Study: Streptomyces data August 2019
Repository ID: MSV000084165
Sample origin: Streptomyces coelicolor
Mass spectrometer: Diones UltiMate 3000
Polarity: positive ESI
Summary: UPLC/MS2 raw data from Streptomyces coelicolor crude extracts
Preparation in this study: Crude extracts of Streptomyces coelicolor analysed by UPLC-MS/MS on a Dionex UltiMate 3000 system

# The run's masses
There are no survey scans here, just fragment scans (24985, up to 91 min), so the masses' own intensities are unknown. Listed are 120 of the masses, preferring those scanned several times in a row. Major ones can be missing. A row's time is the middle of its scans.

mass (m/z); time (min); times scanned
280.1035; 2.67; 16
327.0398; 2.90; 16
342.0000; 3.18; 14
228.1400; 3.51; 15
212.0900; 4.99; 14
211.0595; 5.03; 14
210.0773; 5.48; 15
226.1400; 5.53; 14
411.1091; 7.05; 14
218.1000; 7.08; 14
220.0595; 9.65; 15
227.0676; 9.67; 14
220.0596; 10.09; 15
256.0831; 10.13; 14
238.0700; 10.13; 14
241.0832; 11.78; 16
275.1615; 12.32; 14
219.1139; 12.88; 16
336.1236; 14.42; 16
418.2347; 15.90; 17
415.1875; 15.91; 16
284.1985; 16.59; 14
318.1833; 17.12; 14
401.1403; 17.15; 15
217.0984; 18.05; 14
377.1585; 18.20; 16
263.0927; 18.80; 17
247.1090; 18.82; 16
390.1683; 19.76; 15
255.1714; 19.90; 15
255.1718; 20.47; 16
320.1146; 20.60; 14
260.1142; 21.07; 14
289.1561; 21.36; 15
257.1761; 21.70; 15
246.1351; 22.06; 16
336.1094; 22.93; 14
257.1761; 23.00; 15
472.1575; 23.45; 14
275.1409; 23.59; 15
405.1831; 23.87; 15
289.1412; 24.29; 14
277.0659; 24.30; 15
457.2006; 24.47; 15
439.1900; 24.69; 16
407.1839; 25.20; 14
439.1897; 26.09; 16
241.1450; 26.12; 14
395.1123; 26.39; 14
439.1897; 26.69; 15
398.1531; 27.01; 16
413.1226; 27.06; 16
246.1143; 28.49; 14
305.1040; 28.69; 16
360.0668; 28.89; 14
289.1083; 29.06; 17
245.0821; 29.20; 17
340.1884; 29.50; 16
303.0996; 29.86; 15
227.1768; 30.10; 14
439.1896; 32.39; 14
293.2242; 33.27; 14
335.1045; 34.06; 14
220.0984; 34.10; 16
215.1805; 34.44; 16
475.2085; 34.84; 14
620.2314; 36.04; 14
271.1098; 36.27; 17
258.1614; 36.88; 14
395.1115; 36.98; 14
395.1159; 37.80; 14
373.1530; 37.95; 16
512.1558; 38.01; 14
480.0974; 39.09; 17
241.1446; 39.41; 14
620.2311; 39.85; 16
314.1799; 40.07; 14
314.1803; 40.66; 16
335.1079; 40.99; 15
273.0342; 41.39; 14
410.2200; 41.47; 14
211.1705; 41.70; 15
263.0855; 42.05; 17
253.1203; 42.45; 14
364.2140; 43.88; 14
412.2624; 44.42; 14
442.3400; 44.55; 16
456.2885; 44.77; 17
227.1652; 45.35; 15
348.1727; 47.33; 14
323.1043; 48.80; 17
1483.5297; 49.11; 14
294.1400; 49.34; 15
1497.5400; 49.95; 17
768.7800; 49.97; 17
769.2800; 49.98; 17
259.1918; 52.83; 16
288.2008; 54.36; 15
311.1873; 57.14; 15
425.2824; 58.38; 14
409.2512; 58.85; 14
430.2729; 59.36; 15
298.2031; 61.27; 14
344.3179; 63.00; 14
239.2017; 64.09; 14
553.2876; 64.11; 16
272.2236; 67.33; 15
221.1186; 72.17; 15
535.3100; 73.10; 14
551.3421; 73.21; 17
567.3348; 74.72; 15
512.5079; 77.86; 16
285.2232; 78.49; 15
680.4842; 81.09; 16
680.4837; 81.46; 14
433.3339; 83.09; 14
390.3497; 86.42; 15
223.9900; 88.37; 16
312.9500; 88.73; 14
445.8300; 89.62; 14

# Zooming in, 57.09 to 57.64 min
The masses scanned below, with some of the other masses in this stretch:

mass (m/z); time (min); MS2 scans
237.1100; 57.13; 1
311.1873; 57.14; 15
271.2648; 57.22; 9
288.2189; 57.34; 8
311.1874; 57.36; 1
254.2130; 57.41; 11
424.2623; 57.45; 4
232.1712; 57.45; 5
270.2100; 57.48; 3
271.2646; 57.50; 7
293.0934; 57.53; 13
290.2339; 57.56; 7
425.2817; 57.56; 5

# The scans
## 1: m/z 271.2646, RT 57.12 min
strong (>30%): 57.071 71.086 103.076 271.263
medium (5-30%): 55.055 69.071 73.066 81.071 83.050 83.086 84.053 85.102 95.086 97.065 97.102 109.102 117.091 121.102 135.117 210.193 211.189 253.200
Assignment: Ion C17H35O2+, likely [M+H]+ of C17H34O2; structure open. Class: Fatty Acyls.
Possible structures for C17H34O2 [M+H]+ (probability):
Methyl hexadecanoate, CCCCCCCCCCCCCCCC(=O)OC: 37%
something else: 63%
Annotated peaks:
55.055 = C4H7+
57.071 = C4H9+
69.071 = C5H9+
71.086 = C5H11+
73.066 = C4H9O+
81.071 = C6H9+
83.050 = C5H7O+
83.086 = C6H11+
85.102 = C6H13+
95.086 = C7H11+
97.065 = C6H9O+
97.102 = C7H13+
103.076 = C5H11O2+
109.102 = C8H13+
117.091 = C6H13O2+
121.102 = C9H13+
135.117 = C10H15+
271.263 = C17H35O2+ precursor

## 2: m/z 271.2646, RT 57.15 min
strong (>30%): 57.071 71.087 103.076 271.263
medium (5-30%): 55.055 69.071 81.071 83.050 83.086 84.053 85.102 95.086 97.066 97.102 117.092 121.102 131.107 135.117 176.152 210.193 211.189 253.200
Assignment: Ion C17H35O2+, likely [M+H]+ of C17H34O2; structure open. Class: Fatty Acyls.
Possible structures for C17H34O2 [M+H]+ (probability):
Methyl hexadecanoate, CCCCCCCCCCCCCCCC(=O)OC: 37%
something else: 63%
Annotated peaks:
55.055 = C4H7+
57.071 = C4H9+
69.071 = C5H9+
71.087 = C5H11+
81.071 = C6H9+
83.050 = C5H7O+
83.086 = C6H11+
85.102 = C6H13+
95.086 = C7H11+
97.066 = C6H9O+
97.102 = C7H13+
103.076 = C5H11O2+
117.092 = C6H13O2+
121.102 = C9H13+
131.107 = C7H15O2+
135.117 = C10H15+
271.263 = C17H35O2+ precursor

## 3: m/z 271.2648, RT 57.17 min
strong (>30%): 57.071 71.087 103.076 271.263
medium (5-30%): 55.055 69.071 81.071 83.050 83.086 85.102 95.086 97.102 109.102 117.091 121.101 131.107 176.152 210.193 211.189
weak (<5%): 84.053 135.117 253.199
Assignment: Ion C17H35O2+, likely [M+H]+ of C17H34O2; structure open. Class: Fatty Acyls.
Possible structures for C17H34O2 [M+H]+ (probability):
Methyl hexadecanoate, CCCCCCCCCCCCCCCC(=O)OC: 37%
something else: 63%
Annotated peaks:
55.055 = C4H7+
57.071 = C4H9+
69.071 = C5H9+
71.087 = C5H11+
81.071 = C6H9+
83.050 = C5H7O+
83.086 = C6H11+
85.102 = C6H13+
95.086 = C7H11+
97.102 = C7H13+
103.076 = C5H11O2+
109.102 = C8H13+
117.091 = C6H13O2+
121.101 = C9H13+
131.107 = C7H15O2+
135.117 = C10H15+
271.263 = C17H35O2+ precursor

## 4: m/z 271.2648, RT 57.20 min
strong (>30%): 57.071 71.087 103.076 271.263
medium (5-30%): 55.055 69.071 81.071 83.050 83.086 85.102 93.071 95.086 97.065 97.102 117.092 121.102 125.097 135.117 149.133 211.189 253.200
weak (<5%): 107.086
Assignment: Ion C17H35O2+, likely [M+H]+ of C17H34O2; structure open. Class: Fatty Acyls.
Possible structures for C17H34O2 [M+H]+ (probability):
Methyl hexadecanoate, CCCCCCCCCCCCCCCC(=O)OC: 37%
something else: 63%
Annotated peaks:
55.055 = C4H7+
57.071 = C4H9+
69.071 = C5H9+
71.087 = C5H11+
81.071 = C6H9+
83.050 = C5H7O+
83.086 = C6H11+
85.102 = C6H13+
93.071 = C7H9+
95.086 = C7H11+
97.065 = C6H9O+
97.102 = C7H13+
103.076 = C5H11O2+
107.086 = C8H11+
117.092 = C6H13O2+
121.102 = C9H13+
125.097 = C8H13O+
135.117 = C10H15+
149.133 = C11H17+
271.263 = C17H35O2+ precursor

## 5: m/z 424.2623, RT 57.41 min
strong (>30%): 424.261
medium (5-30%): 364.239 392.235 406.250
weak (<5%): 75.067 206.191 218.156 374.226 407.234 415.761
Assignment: Ion C25H34N3O3+, likely [M+H]+ of C25H33N3O3; structure open.
Possible structures for C25H33N3O3 [M+H]+ (probability):
COC1=CC(c2ccc[nH]2)=NC1=Cc1ccc(CCCCCCCCCCC(=O)O)[nH]1: 15%
something else: 85%
Annotated peaks:
206.191 = C14H24N+
218.156 = C14H20NO+
364.239 = C23H30N3O+
392.235 = C24H30N3O2+
406.250 = C25H32N3O2+
407.234 = C25H31N2O3+
424.261 = C25H34N3O3+ precursor

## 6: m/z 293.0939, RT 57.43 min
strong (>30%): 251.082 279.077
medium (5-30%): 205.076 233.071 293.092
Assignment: Ion C17H13N2O3+, likely [M+H]+ of C17H12N2O3; structure open.
Possible structures for C17H12N2O3 [M+H]+ (probability):
methyl 1-(furan-3-yl)-9H-pyrido[3,4-b]indole-3-carboxylate, COC(=O)c1cc2c([nH]c3ccccc32)c(-c2ccoc2)n1: 38%
methyl 1-(furan-2-yl)-9H-pyrido[3,4-b]indole-3-carboxylate, COC(=O)c1cc2c([nH]c3ccccc32)c(-c2ccco2)n1: 21%
something else: 41%
Annotated peaks:
205.076 = C14H9N2+
233.071 = C15H9N2O+
251.082 = C15H11N2O2+
279.077 = C16H11N2O3+
293.092 = C17H13N2O3+ precursor

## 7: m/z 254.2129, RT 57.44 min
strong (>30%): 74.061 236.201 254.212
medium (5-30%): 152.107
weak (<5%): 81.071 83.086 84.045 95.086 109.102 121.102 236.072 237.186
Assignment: Ion formula C15H28NO2+; adduct and structure open.
Annotated peaks:
74.061 = C3H8NO+
81.071 = C6H9+
152.107 = C9H14NO+
236.201 = C15H26NO+
254.212 = C15H28NO2+ precursor

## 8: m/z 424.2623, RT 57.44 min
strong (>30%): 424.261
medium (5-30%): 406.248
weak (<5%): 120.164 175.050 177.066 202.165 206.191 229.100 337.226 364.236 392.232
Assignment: Ion C25H34N3O3+, likely [M+H]+ of C25H33N3O3; structure open. This scan alone may not settle the call.
Annotated peaks:
175.050 = C9H7N2O2+
177.066 = C9H9N2O2+
206.191 = C14H24N+
392.232 = C24H30N3O2+
406.248 = C25H32N3O2+
424.261 = C25H34N3O3+ precursor

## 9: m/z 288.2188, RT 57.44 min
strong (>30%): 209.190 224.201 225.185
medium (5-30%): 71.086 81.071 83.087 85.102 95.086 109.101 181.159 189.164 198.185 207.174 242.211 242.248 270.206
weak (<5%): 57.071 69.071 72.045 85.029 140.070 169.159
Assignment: Ion formula C15H30NO4+; adduct and structure open.
Annotated peaks:
57.071 = C4H9+
69.071 = C5H9+
71.086 = C5H11+
72.045 = C3H6NO+
81.071 = C6H9+
83.087 = C6H11+
85.029 = C4H5O2+
85.102 = C6H13+
95.086 = C7H11+
109.101 = C8H13+
140.070 = C7H10NO2+
169.159 = C11H21O+
181.159 = C12H21O+
189.164 = C14H21+
198.185 = C12H24NO+
207.174 = C14H23O+
209.190 = C14H25O+
224.201 = C14H26NO+
225.185 = C14H25O2+
242.211 = C14H28NO2+
270.206 = C15H28NO3+

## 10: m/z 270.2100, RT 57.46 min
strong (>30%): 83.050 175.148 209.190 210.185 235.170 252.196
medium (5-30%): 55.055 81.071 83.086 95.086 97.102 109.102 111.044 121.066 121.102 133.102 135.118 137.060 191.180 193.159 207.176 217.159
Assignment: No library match. No formula scored well.

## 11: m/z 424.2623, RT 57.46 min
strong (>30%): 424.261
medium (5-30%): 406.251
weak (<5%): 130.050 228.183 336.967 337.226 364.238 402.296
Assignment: Ion C25H34N3O3+, likely [M+H]+ of C25H33N3O3; structure open. This scan alone may not settle the call.
Annotated peaks:
130.050 = C5H8NO3+
364.238 = C23H30N3O+
406.251 = C25H32N3O2+
424.261 = C25H34N3O3+ precursor

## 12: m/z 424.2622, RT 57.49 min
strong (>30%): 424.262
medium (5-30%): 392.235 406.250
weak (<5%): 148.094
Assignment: Ion C25H34N3O3+, likely [M+H]+ of C25H33N3O3; structure open.
Annotated peaks:
392.235 = C24H30N3O2+
406.250 = C25H32N3O2+
424.262 = C25H34N3O3+ precursor

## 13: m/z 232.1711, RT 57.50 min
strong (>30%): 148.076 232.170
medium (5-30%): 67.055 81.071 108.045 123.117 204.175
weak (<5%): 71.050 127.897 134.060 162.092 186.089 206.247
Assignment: Ion formula C15H22NO+; adduct and structure open.
Annotated peaks:
67.055 = C5H7+
81.071 = C6H9+
108.045 = C6H6NO+
123.117 = C9H15+
134.060 = C8H8NO+
148.076 = C9H10NO+
204.175 = C14H22N+
232.170 = C15H22NO+ precursor

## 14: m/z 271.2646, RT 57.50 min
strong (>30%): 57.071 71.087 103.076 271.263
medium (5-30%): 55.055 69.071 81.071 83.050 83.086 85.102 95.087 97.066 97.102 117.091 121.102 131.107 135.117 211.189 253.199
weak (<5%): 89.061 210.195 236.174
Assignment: Ion C17H35O2+, likely [M+H]+ of C17H34O2; structure open. Class: Fatty Acyls.
Possible structures for C17H34O2 [M+H]+ (probability):
Methyl hexadecanoate, CCCCCCCCCCCCCCCC(=O)OC: 38%
something else: 62%
Annotated peaks:
55.055 = C4H7+
57.071 = C4H9+
69.071 = C5H9+
71.087 = C5H11+
81.071 = C6H9+
83.050 = C5H7O+
83.086 = C6H11+
85.102 = C6H13+
95.087 = C7H11+
97.066 = C6H9O+
97.102 = C7H13+
103.076 = C5H11O2+
117.091 = C6H13O2+
121.102 = C9H13+
131.107 = C7H15O2+
135.117 = C10H15+
271.263 = C17H35O2+ precursor

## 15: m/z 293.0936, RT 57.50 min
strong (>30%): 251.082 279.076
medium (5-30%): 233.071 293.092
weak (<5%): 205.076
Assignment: Ion C17H13N2O3+, likely [M+H]+ of C17H12N2O3; structure open.
Possible structures for C17H12N2O3 [M+H]+ (probability):
methyl 1-(furan-3-yl)-9H-pyrido[3,4-b]indole-3-carboxylate, COC(=O)c1cc2c([nH]c3ccccc32)c(-c2ccoc2)n1: 38%
methyl 1-(furan-2-yl)-9H-pyrido[3,4-b]indole-3-carboxylate, COC(=O)c1cc2c([nH]c3ccccc32)c(-c2ccco2)n1: 21%
something else: 41%
Annotated peaks:
205.076 = C14H9N2+
233.071 = C15H9N2O+
251.082 = C15H11N2O2+
279.076 = C16H11N2O3+
293.092 = C17H13N2O3+ precursor

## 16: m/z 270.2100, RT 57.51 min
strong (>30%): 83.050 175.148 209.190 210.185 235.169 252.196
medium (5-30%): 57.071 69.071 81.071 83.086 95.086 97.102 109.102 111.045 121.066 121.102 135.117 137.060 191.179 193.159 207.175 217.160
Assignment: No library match. No formula scored well. Low-mass fragments fit 69.071 C5H9+.

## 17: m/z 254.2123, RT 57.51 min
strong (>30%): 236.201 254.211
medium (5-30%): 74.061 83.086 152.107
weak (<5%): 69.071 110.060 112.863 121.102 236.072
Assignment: Ion formula C15H28NO2+; adduct and structure open.
Annotated peaks:
74.061 = C3H8NO+
83.086 = C6H11+
121.102 = C9H13+
152.107 = C9H14NO+
236.201 = C15H26NO+
254.211 = C15H28NO2+ precursor

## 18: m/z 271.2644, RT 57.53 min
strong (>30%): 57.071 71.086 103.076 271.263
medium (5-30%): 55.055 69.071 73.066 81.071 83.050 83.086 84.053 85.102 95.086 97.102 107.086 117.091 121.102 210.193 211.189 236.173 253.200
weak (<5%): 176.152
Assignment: Ion C17H35O2+, likely [M+H]+ of C17H34O2; structure open. Class: Fatty Acyls.
Possible structures for C17H34O2 [M+H]+ (probability):
Methyl hexadecanoate, CCCCCCCCCCCCCCCC(=O)OC: 37%
something else: 63%
Annotated peaks:
55.055 = C4H7+
57.071 = C4H9+
69.071 = C5H9+
71.086 = C5H11+
73.066 = C4H9O+
81.071 = C6H9+
83.050 = C5H7O+
83.086 = C6H11+
85.102 = C6H13+
95.086 = C7H11+
97.102 = C7H13+
103.076 = C5H11O2+
107.086 = C8H11+
117.091 = C6H13O2+
121.102 = C9H13+
271.263 = C17H35O2+ precursor

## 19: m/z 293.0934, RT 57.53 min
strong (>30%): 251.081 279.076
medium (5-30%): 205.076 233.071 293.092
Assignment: Ion C17H13N2O3+, likely [M+H]+ of C17H12N2O3; structure open.
Possible structures for C17H12N2O3 [M+H]+ (probability):
methyl 1-(furan-3-yl)-9H-pyrido[3,4-b]indole-3-carboxylate, COC(=O)c1cc2c([nH]c3ccccc32)c(-c2ccoc2)n1: 38%
methyl 1-(furan-2-yl)-9H-pyrido[3,4-b]indole-3-carboxylate, COC(=O)c1cc2c([nH]c3ccccc32)c(-c2ccco2)n1: 21%
something else: 41%
Annotated peaks:
205.076 = C14H9N2+
233.071 = C15H9N2O+
251.081 = C15H11N2O2+
279.076 = C16H11N2O3+
293.092 = C17H13N2O3+ precursor

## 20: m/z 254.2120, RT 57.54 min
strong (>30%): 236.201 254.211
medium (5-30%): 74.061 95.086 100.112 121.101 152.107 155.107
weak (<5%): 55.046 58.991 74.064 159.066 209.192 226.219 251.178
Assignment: Ion formula C15H28NO2+; adduct and structure open.
Annotated peaks:
74.061 = C3H8NO+
95.086 = C7H11+
100.112 = C6H14N+
121.101 = C9H13+
152.107 = C9H14NO+
155.107 = C9H15O2+
209.192 = C14H25O+
236.201 = C15H26NO+
254.211 = C15H28NO2+ precursor

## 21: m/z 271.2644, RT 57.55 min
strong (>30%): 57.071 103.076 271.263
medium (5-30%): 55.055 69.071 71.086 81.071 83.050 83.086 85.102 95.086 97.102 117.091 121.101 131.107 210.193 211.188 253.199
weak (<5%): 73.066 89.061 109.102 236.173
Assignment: Ion C17H35O2+, likely [M+H]+ of C17H34O2; structure open. Class: Fatty Acyls.
Possible structures for C17H34O2 [M+H]+ (probability):
Methyl hexadecanoate, CCCCCCCCCCCCCCCC(=O)OC: 37%
something else: 63%
Annotated peaks:
55.055 = C4H7+
57.071 = C4H9+
69.071 = C5H9+
71.086 = C5H11+
73.066 = C4H9O+
81.071 = C6H9+
83.050 = C5H7O+
83.086 = C6H11+
85.102 = C6H13+
95.086 = C7H11+
97.102 = C7H13+
103.076 = C5H11O2+
109.102 = C8H13+
117.091 = C6H13O2+
121.101 = C9H13+
131.107 = C7H15O2+
271.263 = C17H35O2+ precursor

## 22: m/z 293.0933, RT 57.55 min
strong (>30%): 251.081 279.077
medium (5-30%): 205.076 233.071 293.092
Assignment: Ion C17H13N2O3+, likely [M+H]+ of C17H12N2O3; structure open.
Possible structures for C17H12N2O3 [M+H]+ (probability):
methyl 1-(furan-3-yl)-9H-pyrido[3,4-b]indole-3-carboxylate, COC(=O)c1cc2c([nH]c3ccccc32)c(-c2ccoc2)n1: 38%
methyl 1-(furan-2-yl)-9H-pyrido[3,4-b]indole-3-carboxylate, COC(=O)c1cc2c([nH]c3ccccc32)c(-c2ccco2)n1: 21%
something else: 41%
Annotated peaks:
205.076 = C14H9N2+
233.071 = C15H9N2O+
251.081 = C15H11N2O2+
279.077 = C16H11N2O3+
293.092 = C17H13N2O3+ precursor

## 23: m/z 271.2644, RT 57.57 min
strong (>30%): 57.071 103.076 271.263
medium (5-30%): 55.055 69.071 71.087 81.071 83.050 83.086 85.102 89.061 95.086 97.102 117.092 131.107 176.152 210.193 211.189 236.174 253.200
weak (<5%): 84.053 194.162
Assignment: Ion C17H35O2+, likely [M+H]+ of C17H34O2; structure open. Class: Fatty Acyls.
Possible structures for C17H34O2 [M+H]+ (probability):
Methyl hexadecanoate, CCCCCCCCCCCCCCCC(=O)OC: 37%
something else: 63%
Annotated peaks:
55.055 = C4H7+
57.071 = C4H9+
69.071 = C5H9+
71.087 = C5H11+
81.071 = C6H9+
83.050 = C5H7O+
83.086 = C6H11+
85.102 = C6H13+
95.086 = C7H11+
97.102 = C7H13+
103.076 = C5H11O2+
117.092 = C6H13O2+
131.107 = C7H15O2+
271.263 = C17H35O2+ precursor

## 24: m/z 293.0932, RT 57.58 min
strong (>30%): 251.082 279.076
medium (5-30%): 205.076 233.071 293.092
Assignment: Ion C17H13N2O3+, likely [M+H]+ of C17H12N2O3; structure open.
Possible structures for C17H12N2O3 [M+H]+ (probability):
methyl 1-(furan-3-yl)-9H-pyrido[3,4-b]indole-3-carboxylate, COC(=O)c1cc2c([nH]c3ccccc32)c(-c2ccoc2)n1: 38%
methyl 1-(furan-2-yl)-9H-pyrido[3,4-b]indole-3-carboxylate, COC(=O)c1cc2c([nH]c3ccccc32)c(-c2ccco2)n1: 21%
something else: 41%
Annotated peaks:
205.076 = C14H9N2+
233.071 = C15H9N2O+
251.082 = C15H11N2O2+
279.076 = C16H11N2O3+
293.092 = C17H13N2O3+ precursor

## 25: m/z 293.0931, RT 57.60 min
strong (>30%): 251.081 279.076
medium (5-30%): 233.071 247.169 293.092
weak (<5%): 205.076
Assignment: Ion C17H13N2O3+, likely [M+H]+ of C17H12N2O3; structure open.
Possible structures for C17H12N2O3 [M+H]+ (probability):
methyl 1-(furan-3-yl)-9H-pyrido[3,4-b]indole-3-carboxylate, COC(=O)c1cc2c([nH]c3ccccc32)c(-c2ccoc2)n1: 38%
methyl 1-(furan-2-yl)-9H-pyrido[3,4-b]indole-3-carboxylate, COC(=O)c1cc2c([nH]c3ccccc32)c(-c2ccco2)n1: 21%
something else: 41%
Annotated peaks:
205.076 = C14H9N2+
233.071 = C15H9N2O+
251.081 = C15H11N2O2+
279.076 = C16H11N2O3+
293.092 = C17H13N2O3+ precursor

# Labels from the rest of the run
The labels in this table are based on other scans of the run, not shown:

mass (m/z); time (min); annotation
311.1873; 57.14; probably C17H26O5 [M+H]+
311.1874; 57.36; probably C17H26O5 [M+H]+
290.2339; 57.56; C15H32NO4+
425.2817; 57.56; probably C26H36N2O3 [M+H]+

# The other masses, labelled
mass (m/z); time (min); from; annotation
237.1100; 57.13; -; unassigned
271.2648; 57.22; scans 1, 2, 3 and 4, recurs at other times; probably C17H34O2 [M+H]+ (perhaps background, or a peak's tail)
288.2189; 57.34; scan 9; C15H30NO4+
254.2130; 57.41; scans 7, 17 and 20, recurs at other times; C15H28NO2+ (perhaps background, or a peak's tail)
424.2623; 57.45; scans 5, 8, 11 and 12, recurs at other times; probably C25H33N3O3 [M+H]+ (perhaps background, or a peak's tail)
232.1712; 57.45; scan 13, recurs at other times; C15H22NO+ (perhaps background, or a peak's tail)
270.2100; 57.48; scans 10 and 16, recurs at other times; unassigned (perhaps background, or a peak's tail)
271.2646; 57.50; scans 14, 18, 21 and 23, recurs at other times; probably C17H34O2 [M+H]+ (perhaps background, or a peak's tail)
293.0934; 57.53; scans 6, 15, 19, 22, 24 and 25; probably C17H12N2O3 [M+H]+